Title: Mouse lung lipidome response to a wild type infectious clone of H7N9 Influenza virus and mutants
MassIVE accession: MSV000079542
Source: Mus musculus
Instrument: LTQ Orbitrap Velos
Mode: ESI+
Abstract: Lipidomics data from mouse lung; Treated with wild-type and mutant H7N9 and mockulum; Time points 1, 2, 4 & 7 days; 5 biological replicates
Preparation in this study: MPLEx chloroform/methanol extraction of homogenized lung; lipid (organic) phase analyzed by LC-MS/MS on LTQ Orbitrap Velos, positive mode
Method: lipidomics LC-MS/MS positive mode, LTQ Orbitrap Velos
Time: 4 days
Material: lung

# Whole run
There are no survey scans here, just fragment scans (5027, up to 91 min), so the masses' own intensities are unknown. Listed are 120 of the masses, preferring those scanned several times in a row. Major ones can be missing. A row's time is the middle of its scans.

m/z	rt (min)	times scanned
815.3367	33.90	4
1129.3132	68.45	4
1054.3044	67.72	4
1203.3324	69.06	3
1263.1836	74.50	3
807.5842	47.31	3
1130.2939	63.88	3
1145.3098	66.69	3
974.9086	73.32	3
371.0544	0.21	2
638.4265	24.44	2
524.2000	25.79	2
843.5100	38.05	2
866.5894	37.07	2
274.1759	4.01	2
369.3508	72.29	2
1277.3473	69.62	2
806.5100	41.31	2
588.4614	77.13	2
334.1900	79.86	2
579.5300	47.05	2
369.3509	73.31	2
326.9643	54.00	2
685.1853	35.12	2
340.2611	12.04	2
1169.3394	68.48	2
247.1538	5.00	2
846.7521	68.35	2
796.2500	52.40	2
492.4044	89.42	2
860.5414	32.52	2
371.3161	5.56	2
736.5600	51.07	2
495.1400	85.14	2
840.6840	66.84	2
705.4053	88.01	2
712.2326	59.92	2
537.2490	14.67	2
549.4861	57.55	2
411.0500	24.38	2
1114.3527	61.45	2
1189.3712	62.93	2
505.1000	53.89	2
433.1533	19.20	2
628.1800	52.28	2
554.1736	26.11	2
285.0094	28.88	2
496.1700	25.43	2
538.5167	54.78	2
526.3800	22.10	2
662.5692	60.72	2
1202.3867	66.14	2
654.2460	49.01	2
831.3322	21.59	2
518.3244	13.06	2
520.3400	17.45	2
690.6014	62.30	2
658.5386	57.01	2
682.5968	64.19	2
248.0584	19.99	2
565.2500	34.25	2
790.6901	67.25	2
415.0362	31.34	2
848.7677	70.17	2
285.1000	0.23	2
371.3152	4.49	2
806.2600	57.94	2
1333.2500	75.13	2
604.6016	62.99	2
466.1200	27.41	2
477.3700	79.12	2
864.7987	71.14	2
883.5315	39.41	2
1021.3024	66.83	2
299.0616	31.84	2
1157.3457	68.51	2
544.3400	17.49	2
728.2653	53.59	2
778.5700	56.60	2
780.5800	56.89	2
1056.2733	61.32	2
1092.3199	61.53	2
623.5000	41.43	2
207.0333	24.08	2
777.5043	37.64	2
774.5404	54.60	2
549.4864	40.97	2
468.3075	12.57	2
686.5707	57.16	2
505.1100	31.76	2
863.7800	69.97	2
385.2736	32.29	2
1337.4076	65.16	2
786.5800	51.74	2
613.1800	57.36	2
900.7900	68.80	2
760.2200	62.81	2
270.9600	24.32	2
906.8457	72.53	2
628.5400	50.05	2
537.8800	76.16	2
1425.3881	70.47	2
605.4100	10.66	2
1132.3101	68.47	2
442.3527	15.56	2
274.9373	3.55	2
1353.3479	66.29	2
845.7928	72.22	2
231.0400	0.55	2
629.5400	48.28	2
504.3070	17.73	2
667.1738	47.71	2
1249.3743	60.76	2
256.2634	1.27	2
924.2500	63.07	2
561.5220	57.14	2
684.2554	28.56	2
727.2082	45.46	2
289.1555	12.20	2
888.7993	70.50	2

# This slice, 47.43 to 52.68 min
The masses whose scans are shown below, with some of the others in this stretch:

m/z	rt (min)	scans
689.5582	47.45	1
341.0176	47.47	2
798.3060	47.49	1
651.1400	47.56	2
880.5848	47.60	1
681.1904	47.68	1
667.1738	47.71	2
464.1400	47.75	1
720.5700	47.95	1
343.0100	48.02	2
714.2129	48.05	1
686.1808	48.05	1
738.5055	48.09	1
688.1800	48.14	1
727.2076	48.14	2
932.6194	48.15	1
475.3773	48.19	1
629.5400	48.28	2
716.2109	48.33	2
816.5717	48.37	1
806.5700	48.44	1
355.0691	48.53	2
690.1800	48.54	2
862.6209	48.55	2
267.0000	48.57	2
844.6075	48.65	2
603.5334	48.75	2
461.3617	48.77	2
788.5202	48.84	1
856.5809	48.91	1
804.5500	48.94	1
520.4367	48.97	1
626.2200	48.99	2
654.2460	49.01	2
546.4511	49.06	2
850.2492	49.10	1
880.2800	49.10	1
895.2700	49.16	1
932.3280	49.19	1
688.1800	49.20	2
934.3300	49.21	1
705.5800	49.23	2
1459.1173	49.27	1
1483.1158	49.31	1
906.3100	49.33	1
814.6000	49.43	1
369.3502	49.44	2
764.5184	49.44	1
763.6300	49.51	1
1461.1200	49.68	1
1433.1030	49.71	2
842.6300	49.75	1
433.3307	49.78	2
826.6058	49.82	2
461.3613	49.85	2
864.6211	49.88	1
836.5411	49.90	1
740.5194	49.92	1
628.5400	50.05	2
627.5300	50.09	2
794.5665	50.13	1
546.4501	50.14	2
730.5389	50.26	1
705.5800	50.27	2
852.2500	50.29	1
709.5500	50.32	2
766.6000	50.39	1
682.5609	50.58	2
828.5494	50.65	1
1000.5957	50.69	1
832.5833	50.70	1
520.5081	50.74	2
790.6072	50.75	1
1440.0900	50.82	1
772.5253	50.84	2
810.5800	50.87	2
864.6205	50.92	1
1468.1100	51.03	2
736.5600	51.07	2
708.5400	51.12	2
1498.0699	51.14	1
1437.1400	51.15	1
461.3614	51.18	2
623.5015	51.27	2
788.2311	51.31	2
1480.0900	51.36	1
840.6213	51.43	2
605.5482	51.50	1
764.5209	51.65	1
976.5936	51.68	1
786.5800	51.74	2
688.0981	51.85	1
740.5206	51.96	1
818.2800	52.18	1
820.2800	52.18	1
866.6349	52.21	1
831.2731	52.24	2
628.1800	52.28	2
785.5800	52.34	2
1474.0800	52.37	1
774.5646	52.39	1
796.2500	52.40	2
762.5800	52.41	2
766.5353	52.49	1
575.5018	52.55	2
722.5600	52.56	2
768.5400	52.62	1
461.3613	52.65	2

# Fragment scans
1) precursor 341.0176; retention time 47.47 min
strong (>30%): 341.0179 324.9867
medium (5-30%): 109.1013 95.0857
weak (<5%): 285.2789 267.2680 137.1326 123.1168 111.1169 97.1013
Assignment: Candidate ion formulas, none certain: C10H15O9P2+ 0.52. Top candidate: [M+H]+ of C10H14O9P2. Under C10H15O9P2+: assigned ions: 324.9867 C9H11O9P2+, 123.1168 C9H15+, 111.1169 C8H15+, 109.1013 C8H13+, 97.1013 C7H13+, 95.0857 C7H11+. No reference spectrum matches.

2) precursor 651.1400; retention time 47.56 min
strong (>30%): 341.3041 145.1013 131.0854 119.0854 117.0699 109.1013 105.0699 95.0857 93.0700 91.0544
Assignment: Small ions: 145.1013 C11H13+, 131.0854 C10H11+, 119.0854 C9H11+, 117.0699 C9H9+, 109.1013 C8H13+, 105.0699 C8H9+, 95.0857 C7H11+, 93.0700 C7H9+, 91.0544 C7H7+. Commonly read as 91.0544 (benzyl or tropylium), though other structures fit. No confident formula. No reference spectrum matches.

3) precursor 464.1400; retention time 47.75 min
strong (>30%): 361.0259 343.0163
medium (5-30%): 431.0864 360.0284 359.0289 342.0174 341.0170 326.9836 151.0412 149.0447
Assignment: Candidate ion formulas, none certain: C18H26NO13+ 0.09. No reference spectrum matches.

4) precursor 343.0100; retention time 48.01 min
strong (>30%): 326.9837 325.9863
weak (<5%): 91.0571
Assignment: Likely inorganic or metal-containing ion. Estimated probability 0.80.

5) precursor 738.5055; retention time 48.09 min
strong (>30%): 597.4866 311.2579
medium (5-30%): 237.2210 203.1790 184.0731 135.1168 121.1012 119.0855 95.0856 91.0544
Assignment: The ion is C41H73NO8P+. Estimated probability 1.00. Class: Glycerophospholipids.
Assigned peaks: 597.4866 = C39H65O4+ (loss of C2H8NO4P) | 311.2579 = C19H35O3+ | 237.2210 = C16H29O+ | 203.1790 = C15H23+ | 184.0731 = C5H15NO4P+ | 135.1168 = C10H15+ | 121.1012 = C9H13+ | 119.0855 = C9H11+ | 95.0856 = C7H11+ | 91.0544 = C7H7+

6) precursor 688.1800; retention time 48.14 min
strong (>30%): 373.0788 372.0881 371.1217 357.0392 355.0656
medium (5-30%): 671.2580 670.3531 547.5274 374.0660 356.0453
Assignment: Candidate ion formulas, none certain: C39H30NO11+ 0.52; C31H36N3O11P2+ 0.11. Top candidate: [M+H]+ of C39H29NO11. Under C39H30NO11+: assigned product ions: 374.0660 C21H12NO6+, 372.0881 C22H14NO5+, 355.0656 C15H15O10+. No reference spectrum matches.

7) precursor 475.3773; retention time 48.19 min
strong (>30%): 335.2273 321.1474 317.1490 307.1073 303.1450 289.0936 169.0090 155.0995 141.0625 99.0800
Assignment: Ion formula probably C30H51O4+. Much of the strong signal is not assigned to this ion.

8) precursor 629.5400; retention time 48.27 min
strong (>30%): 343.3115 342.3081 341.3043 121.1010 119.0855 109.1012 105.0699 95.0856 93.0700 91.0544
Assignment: Ion formula probably C41H71O4+.

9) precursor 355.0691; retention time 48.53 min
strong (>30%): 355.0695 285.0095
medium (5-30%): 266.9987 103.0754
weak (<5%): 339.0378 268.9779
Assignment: Likely siloxane background ion. Estimated probability 0.95.

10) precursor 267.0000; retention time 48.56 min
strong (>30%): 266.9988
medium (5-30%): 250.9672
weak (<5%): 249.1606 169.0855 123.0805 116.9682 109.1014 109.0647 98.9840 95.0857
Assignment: Likely inorganic or metal-containing ion. A better scan would help confirm this. Estimated probability 0.74.

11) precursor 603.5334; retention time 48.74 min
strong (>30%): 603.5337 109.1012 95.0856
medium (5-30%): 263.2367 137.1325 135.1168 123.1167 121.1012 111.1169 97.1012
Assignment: Likely formula C39H72O5 ([M+H-H2O]+, ion C39H71O4+). Estimated probability 0.92. Class: Glycerolipids.
Assigned peaks: 603.5337 = C39H71O4+ (precursor) | 263.2367 = C18H31O+ | 137.1325 = C10H17+ | 135.1168 = C10H15+ | 123.1167 = C9H15+ | 121.1012 = C9H13+ | 111.1169 = C8H15+ | 109.1012 = C8H13+ | 97.1012 = C7H13+ | 95.0856 = C7H11+

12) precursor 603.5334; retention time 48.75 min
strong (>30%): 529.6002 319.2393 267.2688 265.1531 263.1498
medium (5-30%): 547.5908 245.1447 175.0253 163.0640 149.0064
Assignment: Ion formula probably C39H71O4+.

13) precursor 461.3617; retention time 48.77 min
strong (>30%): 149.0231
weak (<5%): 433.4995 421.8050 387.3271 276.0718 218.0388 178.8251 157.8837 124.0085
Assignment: Ion formula probably C29H49O4+. Estimated probability 0.76. Class: Benzene and substituted derivatives.
Candidates for C29H48O4 [M+H]+, with the chance of each: 1-O-decyl 2-O-undecyl benzene-1,2-dicarboxylate, CCCCCCCCCCCOC(=O)c1ccccc1C(=O)OCCCCCCCCCC, p=13% | 1-O-decyl 2-O-(9-methyldecyl) benzene-1,2-dicarboxylate, CCCCCCCCCCOC(=O)c1ccccc1C(=O)OCCCCCCCCC(C)C, p=6% | CCCCCCCCCCCCCCOC(=O)c1ccccc1C(=O)OC(C)CCC(C)C, p=4% | 2-O-(8-methylnonyl) 1-O-undecyl benzene-1,2-dicarboxylate, CCCCCCCCCCCOC(=O)c1ccccc1C(=O)OCCCCCCCC(C)C, p=4% | 1-O-butyl 2-O-heptadecyl benzene-1,2-dicarboxylate, CCCCCCCCCCCCCCCCCOC(=O)c1ccccc1C(=O)OCCCC, p=3% | something else, p=70%
Assigned peaks: 149.0231 = C8H5O3+

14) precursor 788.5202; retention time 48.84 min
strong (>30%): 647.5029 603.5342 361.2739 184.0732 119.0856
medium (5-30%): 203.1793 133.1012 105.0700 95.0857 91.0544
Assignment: The ion is C45H75NO8P+. Estimated probability 1.00. Class: Glycerophospholipids.
Assigned peaks: 647.5029 = C43H67O4+ (loss of C2H8NO4P) | 603.5342 = C39H71O4+ (loss of C6H4NO4P) | 361.2739 = C23H37O3+ | 203.1793 = C15H23+ | 184.0732 = C5H15NO4P+ | 133.1012 = C10H13+ | 119.0856 = C9H11+ | 105.0700 = C8H9+ | 95.0857 = C7H11+ | 91.0544 = C7H7+

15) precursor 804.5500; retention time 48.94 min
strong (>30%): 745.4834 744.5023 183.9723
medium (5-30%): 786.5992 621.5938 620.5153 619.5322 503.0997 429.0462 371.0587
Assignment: Ion formula probably C44H80NNaO8P+.

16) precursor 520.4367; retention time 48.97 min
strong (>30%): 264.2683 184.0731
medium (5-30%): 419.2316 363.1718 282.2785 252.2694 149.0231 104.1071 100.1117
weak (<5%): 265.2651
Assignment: Small ions: 104.1071 C5H14NO+, 100.1117 C6H14N+. Commonly read as 104.1071 (choline), though other structures fit. Candidate ion formulas, none certain: C29H62NO4S+ 0.10. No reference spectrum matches.

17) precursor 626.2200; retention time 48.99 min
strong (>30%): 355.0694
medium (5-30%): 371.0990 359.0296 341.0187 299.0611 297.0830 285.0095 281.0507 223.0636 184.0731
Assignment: No confident formula. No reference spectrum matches. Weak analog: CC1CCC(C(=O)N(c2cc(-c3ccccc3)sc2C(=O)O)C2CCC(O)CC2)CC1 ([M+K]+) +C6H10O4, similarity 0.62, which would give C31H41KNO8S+.

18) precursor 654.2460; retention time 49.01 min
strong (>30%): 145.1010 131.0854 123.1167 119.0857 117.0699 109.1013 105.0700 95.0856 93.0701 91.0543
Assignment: Small ions: 145.1010 C11H13+, 131.0854 C10H11+, 123.1167 C9H15+, 119.0857 C9H11+, 117.0699 C9H9+, 109.1013 C8H13+, 105.0700 C8H9+, 95.0856 C7H11+, 93.0701 C7H9+, 91.0543 C7H7+. Commonly read as 91.0543 (benzyl or tropylium), though other structures fit. Candidate ion formulas, none certain: C41H36NO7+ 0.23; C23H44NO20+ 0.16. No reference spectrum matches.

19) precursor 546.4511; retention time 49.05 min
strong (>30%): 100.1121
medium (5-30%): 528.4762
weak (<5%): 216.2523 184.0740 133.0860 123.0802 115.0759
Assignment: Ion formula probably C34H60NO4+. Estimated probability 0.64.
Assigned peaks: 123.0802 = C8H11O+ | 100.1121 = C6H14N+

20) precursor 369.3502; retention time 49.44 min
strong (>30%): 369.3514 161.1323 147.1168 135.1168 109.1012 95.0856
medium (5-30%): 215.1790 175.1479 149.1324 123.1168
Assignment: The ion is C27H45+. Estimated probability 1.00.
Assigned peaks: 369.3514 = C27H45+ (precursor) | 215.1790 = C16H23+ (loss of C11H22) | 175.1479 = C13H19+ (loss of C14H26) | 161.1323 = C12H17+ | 149.1324 = C11H17+ | 147.1168 = C11H15+ | 135.1168 = C10H15+ | 123.1168 = C9H15+ | 109.1012 = C8H13+ | 95.0856 = C7H11+

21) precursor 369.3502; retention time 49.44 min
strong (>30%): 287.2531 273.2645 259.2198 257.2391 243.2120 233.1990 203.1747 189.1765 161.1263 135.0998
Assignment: The ion is C27H45+. A better scan would help confirm this. Much of the strong signal is not assigned to this ion.

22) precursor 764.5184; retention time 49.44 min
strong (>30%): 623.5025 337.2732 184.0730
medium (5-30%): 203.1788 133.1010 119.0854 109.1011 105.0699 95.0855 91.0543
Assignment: The ion is C43H75NO8P+. Estimated probability 1.00. Class: Glycerophospholipids.
Assigned peaks: 623.5025 = C41H67O4+ (loss of C2H8NO4P) | 337.2732 = C21H37O3+ | 203.1788 = C15H23+ | 184.0730 = C5H15NO4P+ | 133.1010 = C10H13+ | 119.0854 = C9H11+ | 109.1011 = C8H13+ | 105.0699 = C8H9+ | 95.0855 = C7H11+ | 91.0543 = C7H7+

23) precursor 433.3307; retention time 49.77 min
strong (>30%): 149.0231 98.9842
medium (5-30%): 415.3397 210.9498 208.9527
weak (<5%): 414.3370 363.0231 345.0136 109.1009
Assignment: Ion formula probably C27H45O4+. Much of the strong signal is not assigned to this ion.

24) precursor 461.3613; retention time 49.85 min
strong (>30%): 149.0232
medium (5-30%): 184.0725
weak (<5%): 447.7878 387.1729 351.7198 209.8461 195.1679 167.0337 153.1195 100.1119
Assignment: Likely formula C29H48O4 ([M+H]+, ion C29H49O4+). Estimated probability 0.90. Class: Benzene and substituted derivatives.
Candidates for C29H48O4 [M+H]+, with the chance of each: 1-O-decyl 2-O-undecyl benzene-1,2-dicarboxylate, CCCCCCCCCCCOC(=O)c1ccccc1C(=O)OCCCCCCCCCC, p=16% | 2-henicosoxycarbonylbenzoic acid, CCCCCCCCCCCCCCCCCCCCCOC(=O)c1ccccc1C(=O)O, p=10% | 2-O-heptan-2-yl 1-O-tetradecyl benzene-1,2-dicarboxylate, CCCCCCCCCCCCCCOC(=O)c1ccccc1C(=O)OC(C)CCCCC, p=3% | something else, p=71%
Assigned peaks: 149.0232 = C8H5O3+

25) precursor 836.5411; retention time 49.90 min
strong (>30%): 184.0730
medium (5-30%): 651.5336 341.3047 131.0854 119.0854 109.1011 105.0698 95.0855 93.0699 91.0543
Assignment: [M+H]+ of PS 40:6, C46H78NO10P. Estimated probability 0.97.
Assigned peaks: 341.3047 = C21H41O3+ | 184.0730 = C5H15NO4P+ | 131.0854 = C10H11+ | 119.0854 = C9H11+ | 109.1011 = C8H13+ | 105.0698 = C8H9+ | 95.0855 = C7H11+ | 93.0699 = C7H9+ | 91.0543 = C7H7+

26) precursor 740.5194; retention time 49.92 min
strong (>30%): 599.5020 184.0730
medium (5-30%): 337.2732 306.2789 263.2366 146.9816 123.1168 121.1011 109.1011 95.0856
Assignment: The ion is C41H75NO8P+. Estimated probability 1.00. Class: Glycerophospholipids.
Assigned peaks: 599.5020 = C39H67O4+ (loss of C2H8NO4P) | 337.2732 = C21H37O3+ | 306.2789 = C20H36NO+ | 263.2366 = C18H31O+ | 184.0730 = C5H15NO4P+ | 123.1168 = C9H15+ | 121.1011 = C9H13+ | 109.1011 = C8H13+ | 95.0856 = C7H11+

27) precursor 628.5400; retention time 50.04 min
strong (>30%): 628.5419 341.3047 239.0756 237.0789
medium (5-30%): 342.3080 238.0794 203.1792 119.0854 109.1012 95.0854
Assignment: Small ions: 119.0854 C9H11+, 109.1012 C8H13+, 95.0854 C7H11+. No confident formula. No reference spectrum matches.

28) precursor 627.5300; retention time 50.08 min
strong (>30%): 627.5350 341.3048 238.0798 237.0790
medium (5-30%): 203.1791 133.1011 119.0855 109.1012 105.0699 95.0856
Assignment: Ion formula probably C41H71O4+. Estimated probability 0.69.
Assigned peaks: 627.5350 = C41H71O4+ (precursor) | 341.3048 = C21H41O3+ | 203.1791 = C15H23+ | 133.1011 = C10H13+ | 119.0855 = C9H11+ | 109.1012 = C8H13+ | 105.0699 = C8H9+ | 95.0856 = C7H11+

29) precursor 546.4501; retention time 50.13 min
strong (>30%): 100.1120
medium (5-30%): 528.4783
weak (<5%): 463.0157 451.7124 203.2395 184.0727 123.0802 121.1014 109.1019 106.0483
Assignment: Likely formula C34H59NO4 ([M+H]+, ion C34H60NO4+). Estimated probability 0.76.
Assigned peaks: 123.0802 = C8H11O+ | 100.1120 = C6H14N+

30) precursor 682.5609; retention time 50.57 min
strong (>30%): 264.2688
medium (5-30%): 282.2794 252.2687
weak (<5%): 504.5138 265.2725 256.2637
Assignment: Likely formula C40H77NO8 ([M+H-H2O]+, ion C40H76NO7+). Estimated probability 0.99. Class: Sphingolipids.
Assigned peaks: 282.2794 = C18H36NO+ | 264.2688 = C18H34N+ | 252.2687 = C17H34N+

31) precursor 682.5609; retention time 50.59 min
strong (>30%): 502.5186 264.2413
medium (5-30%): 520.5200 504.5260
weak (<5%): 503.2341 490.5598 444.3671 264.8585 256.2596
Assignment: Likely inorganic or metal-containing ion. Estimated probability 0.80.

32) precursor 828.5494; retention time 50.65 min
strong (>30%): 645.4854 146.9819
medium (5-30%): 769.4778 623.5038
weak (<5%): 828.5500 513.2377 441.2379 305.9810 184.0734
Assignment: Likely formula C46H80NO8P ([M+Na]+, ion C46H80NNaO8P+). Estimated probability 0.98.
Assigned peaks: 828.5500 = C46H80NNaO8P+ (precursor) | 769.4778 = C43H71NaO8P+ (loss of C3H9N) | 146.9819 = C2H5NaO4P+

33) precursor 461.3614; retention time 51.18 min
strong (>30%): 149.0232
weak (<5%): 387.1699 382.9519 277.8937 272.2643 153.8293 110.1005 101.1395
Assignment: Ion formula probably C29H49O4+. Estimated probability 0.72. Class: Benzene and substituted derivatives.
Candidates for C29H48O4 [M+H]+, with the chance of each: 1-O-decyl 2-O-undecyl benzene-1,2-dicarboxylate, CCCCCCCCCCCOC(=O)c1ccccc1C(=O)OCCCCCCCCCC, p=16% | 1-O-decyl 2-O-(9-methyldecyl) benzene-1,2-dicarboxylate, CCCCCCCCCCOC(=O)c1ccccc1C(=O)OCCCCCCCCC(C)C, p=6% | 1-O-hexadecyl 2-O-(3-methylbutyl) benzene-1,2-dicarboxylate, CCCCCCCCCCCCCCCCOC(=O)c1ccccc1C(=O)OCCC(C)C, p=5% | 2-O-(8-methylnonyl) 1-O-undecyl benzene-1,2-dicarboxylate, CCCCCCCCCCCOC(=O)c1ccccc1C(=O)OCCCCCCCC(C)C, p=4% | 2-O-hexan-3-yl 1-O-pentadecyl benzene-1,2-dicarboxylate, CCCCCCCCCCCCCCCOC(=O)c1ccccc1C(=O)OC(CC)CCC, p=4% | something else, p=65%
Assigned peaks: 149.0232 = C8H5O3+

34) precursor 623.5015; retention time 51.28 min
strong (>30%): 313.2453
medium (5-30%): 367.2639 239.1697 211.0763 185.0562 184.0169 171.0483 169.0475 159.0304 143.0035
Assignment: The ion is C41H67O4+. A better scan would help confirm this. Much of the strong signal is not assigned to this ion.

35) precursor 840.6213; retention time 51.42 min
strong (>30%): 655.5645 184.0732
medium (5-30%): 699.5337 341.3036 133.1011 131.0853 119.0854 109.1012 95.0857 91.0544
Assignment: Small ions: 133.1011 C10H13+, 131.0853 C10H11+, 119.0854 C9H11+, 109.1012 C8H13+, 95.0857 C7H11+, 91.0544 C7H7+. No confident formula. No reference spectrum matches.

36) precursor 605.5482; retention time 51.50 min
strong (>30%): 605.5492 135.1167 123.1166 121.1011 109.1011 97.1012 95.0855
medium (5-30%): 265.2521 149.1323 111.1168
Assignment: Likely formula C39H74O5 ([M+H-H2O]+, ion C39H73O4+). Estimated probability 0.95. Class: Glycerolipids.
Assigned peaks: 605.5492 = C39H73O4+ (precursor) | 265.2521 = C18H33O+ | 149.1323 = C11H17+ | 135.1167 = C10H15+ | 123.1166 = C9H15+ | 121.1011 = C9H13+ | 111.1168 = C8H15+ | 109.1011 = C8H13+ | 97.1012 = C7H13+ | 95.0855 = C7H11+

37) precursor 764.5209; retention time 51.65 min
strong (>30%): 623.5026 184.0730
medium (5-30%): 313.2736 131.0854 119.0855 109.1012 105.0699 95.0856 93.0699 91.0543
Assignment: The ion is C43H75NO8P+. Estimated probability 1.00. Class: Glycerophospholipids.
Assigned peaks: 623.5026 = C41H67O4+ (loss of C2H8NO4P) | 313.2736 = C19H37O3+ | 184.0730 = C5H15NO4P+ | 131.0854 = C10H11+ | 119.0855 = C9H11+ | 109.1012 = C8H13+ | 105.0699 = C8H9+ | 95.0856 = C7H11+ | 93.0699 = C7H9+ | 91.0543 = C7H7+

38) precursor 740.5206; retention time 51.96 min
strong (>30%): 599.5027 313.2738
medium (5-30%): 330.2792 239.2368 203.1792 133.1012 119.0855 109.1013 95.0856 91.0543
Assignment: The ion is C41H75NO8P+. Estimated probability 1.00. Class: Glycerophospholipids.
Assigned peaks: 599.5027 = C39H67O4+ (loss of C2H8NO4P) | 330.2792 = C22H36NO+ | 313.2738 = C19H37O3+ | 239.2368 = C16H31O+ | 203.1792 = C15H23+ | 133.1012 = C10H13+ | 119.0855 = C9H11+ | 109.1013 = C8H13+ | 95.0856 = C7H11+ | 91.0543 = C7H7+

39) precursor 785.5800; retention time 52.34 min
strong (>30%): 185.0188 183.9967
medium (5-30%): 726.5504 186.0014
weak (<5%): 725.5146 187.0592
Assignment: Ion formula probably C43H82N2O8P+.

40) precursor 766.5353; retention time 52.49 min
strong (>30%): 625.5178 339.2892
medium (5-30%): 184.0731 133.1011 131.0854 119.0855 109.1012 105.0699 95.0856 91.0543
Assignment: The ion is C43H77NO8P+. Estimated probability 1.00. Class: Glycerophospholipids.
Assigned peaks: 625.5178 = C41H69O4+ (loss of C2H8NO4P) | 339.2892 = C21H39O3+ | 184.0731 = C5H15NO4P+ | 133.1011 = C10H13+ | 131.0854 = C10H11+ | 119.0855 = C9H11+ | 109.1012 = C8H13+ | 105.0699 = C8H9+ | 95.0856 = C7H11+ | 91.0543 = C7H7+

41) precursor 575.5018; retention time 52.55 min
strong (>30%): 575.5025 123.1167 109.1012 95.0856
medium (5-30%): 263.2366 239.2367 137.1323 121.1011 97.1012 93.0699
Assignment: Ion formula probably C37H67O4+. Estimated probability 0.56.
Assigned peaks: 575.5025 = C37H67O4+ (precursor) | 263.2366 = C18H31O+ | 239.2367 = C16H31O+ | 137.1323 = C10H17+ | 123.1167 = C9H15+ | 121.1011 = C9H13+ | 109.1012 = C8H13+ | 97.1012 = C7H13+ | 95.0856 = C7H11+ | 93.0699 = C7H9+

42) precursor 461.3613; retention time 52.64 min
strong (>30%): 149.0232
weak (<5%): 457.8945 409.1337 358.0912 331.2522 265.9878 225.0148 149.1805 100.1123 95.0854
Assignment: Likely formula C29H48O4 ([M+H]+, ion C29H49O4+). Estimated probability 0.89. Class: Benzene and substituted derivatives.
Candidates for C29H48O4 [M+H]+, with the chance of each: 1-O-decyl 2-O-undecyl benzene-1,2-dicarboxylate, CCCCCCCCCCCOC(=O)c1ccccc1C(=O)OCCCCCCCCCC, p=16% | 2-henicosoxycarbonylbenzoic acid, CCCCCCCCCCCCCCCCCCCCCOC(=O)c1ccccc1C(=O)O, p=10% | 2-O-heptan-2-yl 1-O-tetradecyl benzene-1,2-dicarboxylate, CCCCCCCCCCCCCCOC(=O)c1ccccc1C(=O)OC(C)CCCCC, p=3% | something else, p=71%
Assigned peaks: 149.0232 = C8H5O3+

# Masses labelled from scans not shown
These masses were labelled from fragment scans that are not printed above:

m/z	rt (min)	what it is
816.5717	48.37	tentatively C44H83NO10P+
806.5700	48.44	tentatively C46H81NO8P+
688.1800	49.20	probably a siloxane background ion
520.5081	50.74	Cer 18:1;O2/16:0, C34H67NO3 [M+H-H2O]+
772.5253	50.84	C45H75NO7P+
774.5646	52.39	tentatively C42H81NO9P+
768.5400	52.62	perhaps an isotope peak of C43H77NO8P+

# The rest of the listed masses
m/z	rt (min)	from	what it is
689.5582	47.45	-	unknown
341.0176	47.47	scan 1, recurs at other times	unknown (perhaps background, or a peak's tail)
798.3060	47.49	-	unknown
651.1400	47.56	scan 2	unknown
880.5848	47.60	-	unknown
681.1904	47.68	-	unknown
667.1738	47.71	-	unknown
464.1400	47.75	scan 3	unknown
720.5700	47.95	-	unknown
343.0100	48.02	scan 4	probably an inorganic or metal-containing ion
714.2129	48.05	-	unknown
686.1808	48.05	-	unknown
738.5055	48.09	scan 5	C41H73NO8P+
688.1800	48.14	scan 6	unknown
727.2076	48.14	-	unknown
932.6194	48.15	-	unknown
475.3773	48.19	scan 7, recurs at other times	tentatively C30H51O4+ (the spectrum may be mixed) (perhaps background, or a peak's tail)
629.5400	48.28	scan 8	perhaps an isotope peak of C41H71O4+
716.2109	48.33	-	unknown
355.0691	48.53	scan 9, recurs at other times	probably a siloxane background ion (perhaps background, or a peak's tail)
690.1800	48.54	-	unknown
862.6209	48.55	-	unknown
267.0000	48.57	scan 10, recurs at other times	probably an inorganic or metal-containing ion (perhaps background, or a peak's tail)
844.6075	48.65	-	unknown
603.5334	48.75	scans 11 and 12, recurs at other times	probably C39H72O5 [M+H-H2O]+ (perhaps background, or a peak's tail)
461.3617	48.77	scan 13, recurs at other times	tentatively C29H49O4+ (perhaps background, or a peak's tail)
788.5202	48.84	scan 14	C45H75NO8P+
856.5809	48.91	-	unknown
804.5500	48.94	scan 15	tentatively C44H80NNaO8P+
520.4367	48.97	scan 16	unknown
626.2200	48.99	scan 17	unknown
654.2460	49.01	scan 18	unknown
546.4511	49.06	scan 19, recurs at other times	tentatively C34H60NO4+ (perhaps background, or a peak's tail)
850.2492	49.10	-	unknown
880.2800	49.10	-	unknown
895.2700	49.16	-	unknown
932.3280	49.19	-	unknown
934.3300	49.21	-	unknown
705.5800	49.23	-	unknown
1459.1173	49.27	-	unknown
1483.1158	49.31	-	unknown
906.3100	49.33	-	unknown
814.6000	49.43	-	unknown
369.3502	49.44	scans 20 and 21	C27H45+
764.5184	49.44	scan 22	C43H75NO8P+
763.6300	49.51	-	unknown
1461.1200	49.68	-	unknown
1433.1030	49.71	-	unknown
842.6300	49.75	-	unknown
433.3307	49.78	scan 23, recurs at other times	tentatively C27H45O4+ (the spectrum may be mixed) (perhaps background, or a peak's tail)
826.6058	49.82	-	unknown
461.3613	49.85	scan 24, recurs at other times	probably C29H48O4 [M+H]+ (perhaps background, or a peak's tail)
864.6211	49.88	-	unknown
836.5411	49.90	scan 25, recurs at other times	PS 40:6, C46H78NO10P [M+H]+ (perhaps background, or a peak's tail)
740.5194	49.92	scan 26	C41H75NO8P+
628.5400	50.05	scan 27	unknown
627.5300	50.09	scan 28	tentatively C41H71O4+
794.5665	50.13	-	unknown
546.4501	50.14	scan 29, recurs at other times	probably C34H59NO4 [M+H]+ (perhaps background, or a peak's tail)
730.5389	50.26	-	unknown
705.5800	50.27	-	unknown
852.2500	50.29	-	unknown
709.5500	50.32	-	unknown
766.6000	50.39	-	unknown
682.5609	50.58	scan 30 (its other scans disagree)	probably C40H77NO8 [M+H-H2O]+
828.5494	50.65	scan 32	probably C46H80NO8P [M+Na]+
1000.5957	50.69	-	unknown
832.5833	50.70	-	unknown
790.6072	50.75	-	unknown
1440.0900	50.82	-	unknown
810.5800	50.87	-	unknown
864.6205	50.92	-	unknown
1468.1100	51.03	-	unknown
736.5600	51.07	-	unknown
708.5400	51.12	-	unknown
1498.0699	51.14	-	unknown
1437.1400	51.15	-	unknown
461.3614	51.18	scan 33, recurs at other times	tentatively C29H49O4+ (perhaps background, or a peak's tail)
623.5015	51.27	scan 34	probably C41H67O4+ (the spectrum may be mixed)
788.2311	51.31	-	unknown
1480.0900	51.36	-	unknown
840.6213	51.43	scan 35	unknown
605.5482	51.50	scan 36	probably C39H74O5 [M+H-H2O]+
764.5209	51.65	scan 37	C43H75NO8P+
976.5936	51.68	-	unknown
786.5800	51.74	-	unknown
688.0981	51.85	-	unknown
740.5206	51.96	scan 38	C41H75NO8P+
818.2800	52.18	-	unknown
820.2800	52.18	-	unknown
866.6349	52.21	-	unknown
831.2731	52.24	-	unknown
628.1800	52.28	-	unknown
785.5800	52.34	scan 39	tentatively C43H82N2O8P+
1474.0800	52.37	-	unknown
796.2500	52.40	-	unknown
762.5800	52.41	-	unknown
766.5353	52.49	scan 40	C43H77NO8P+
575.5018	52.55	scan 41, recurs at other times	tentatively C37H67O4+ (perhaps background, or a peak's tail)
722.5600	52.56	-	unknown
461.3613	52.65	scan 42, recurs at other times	probably C29H48O4 [M+H]+ (perhaps background, or a peak's tail)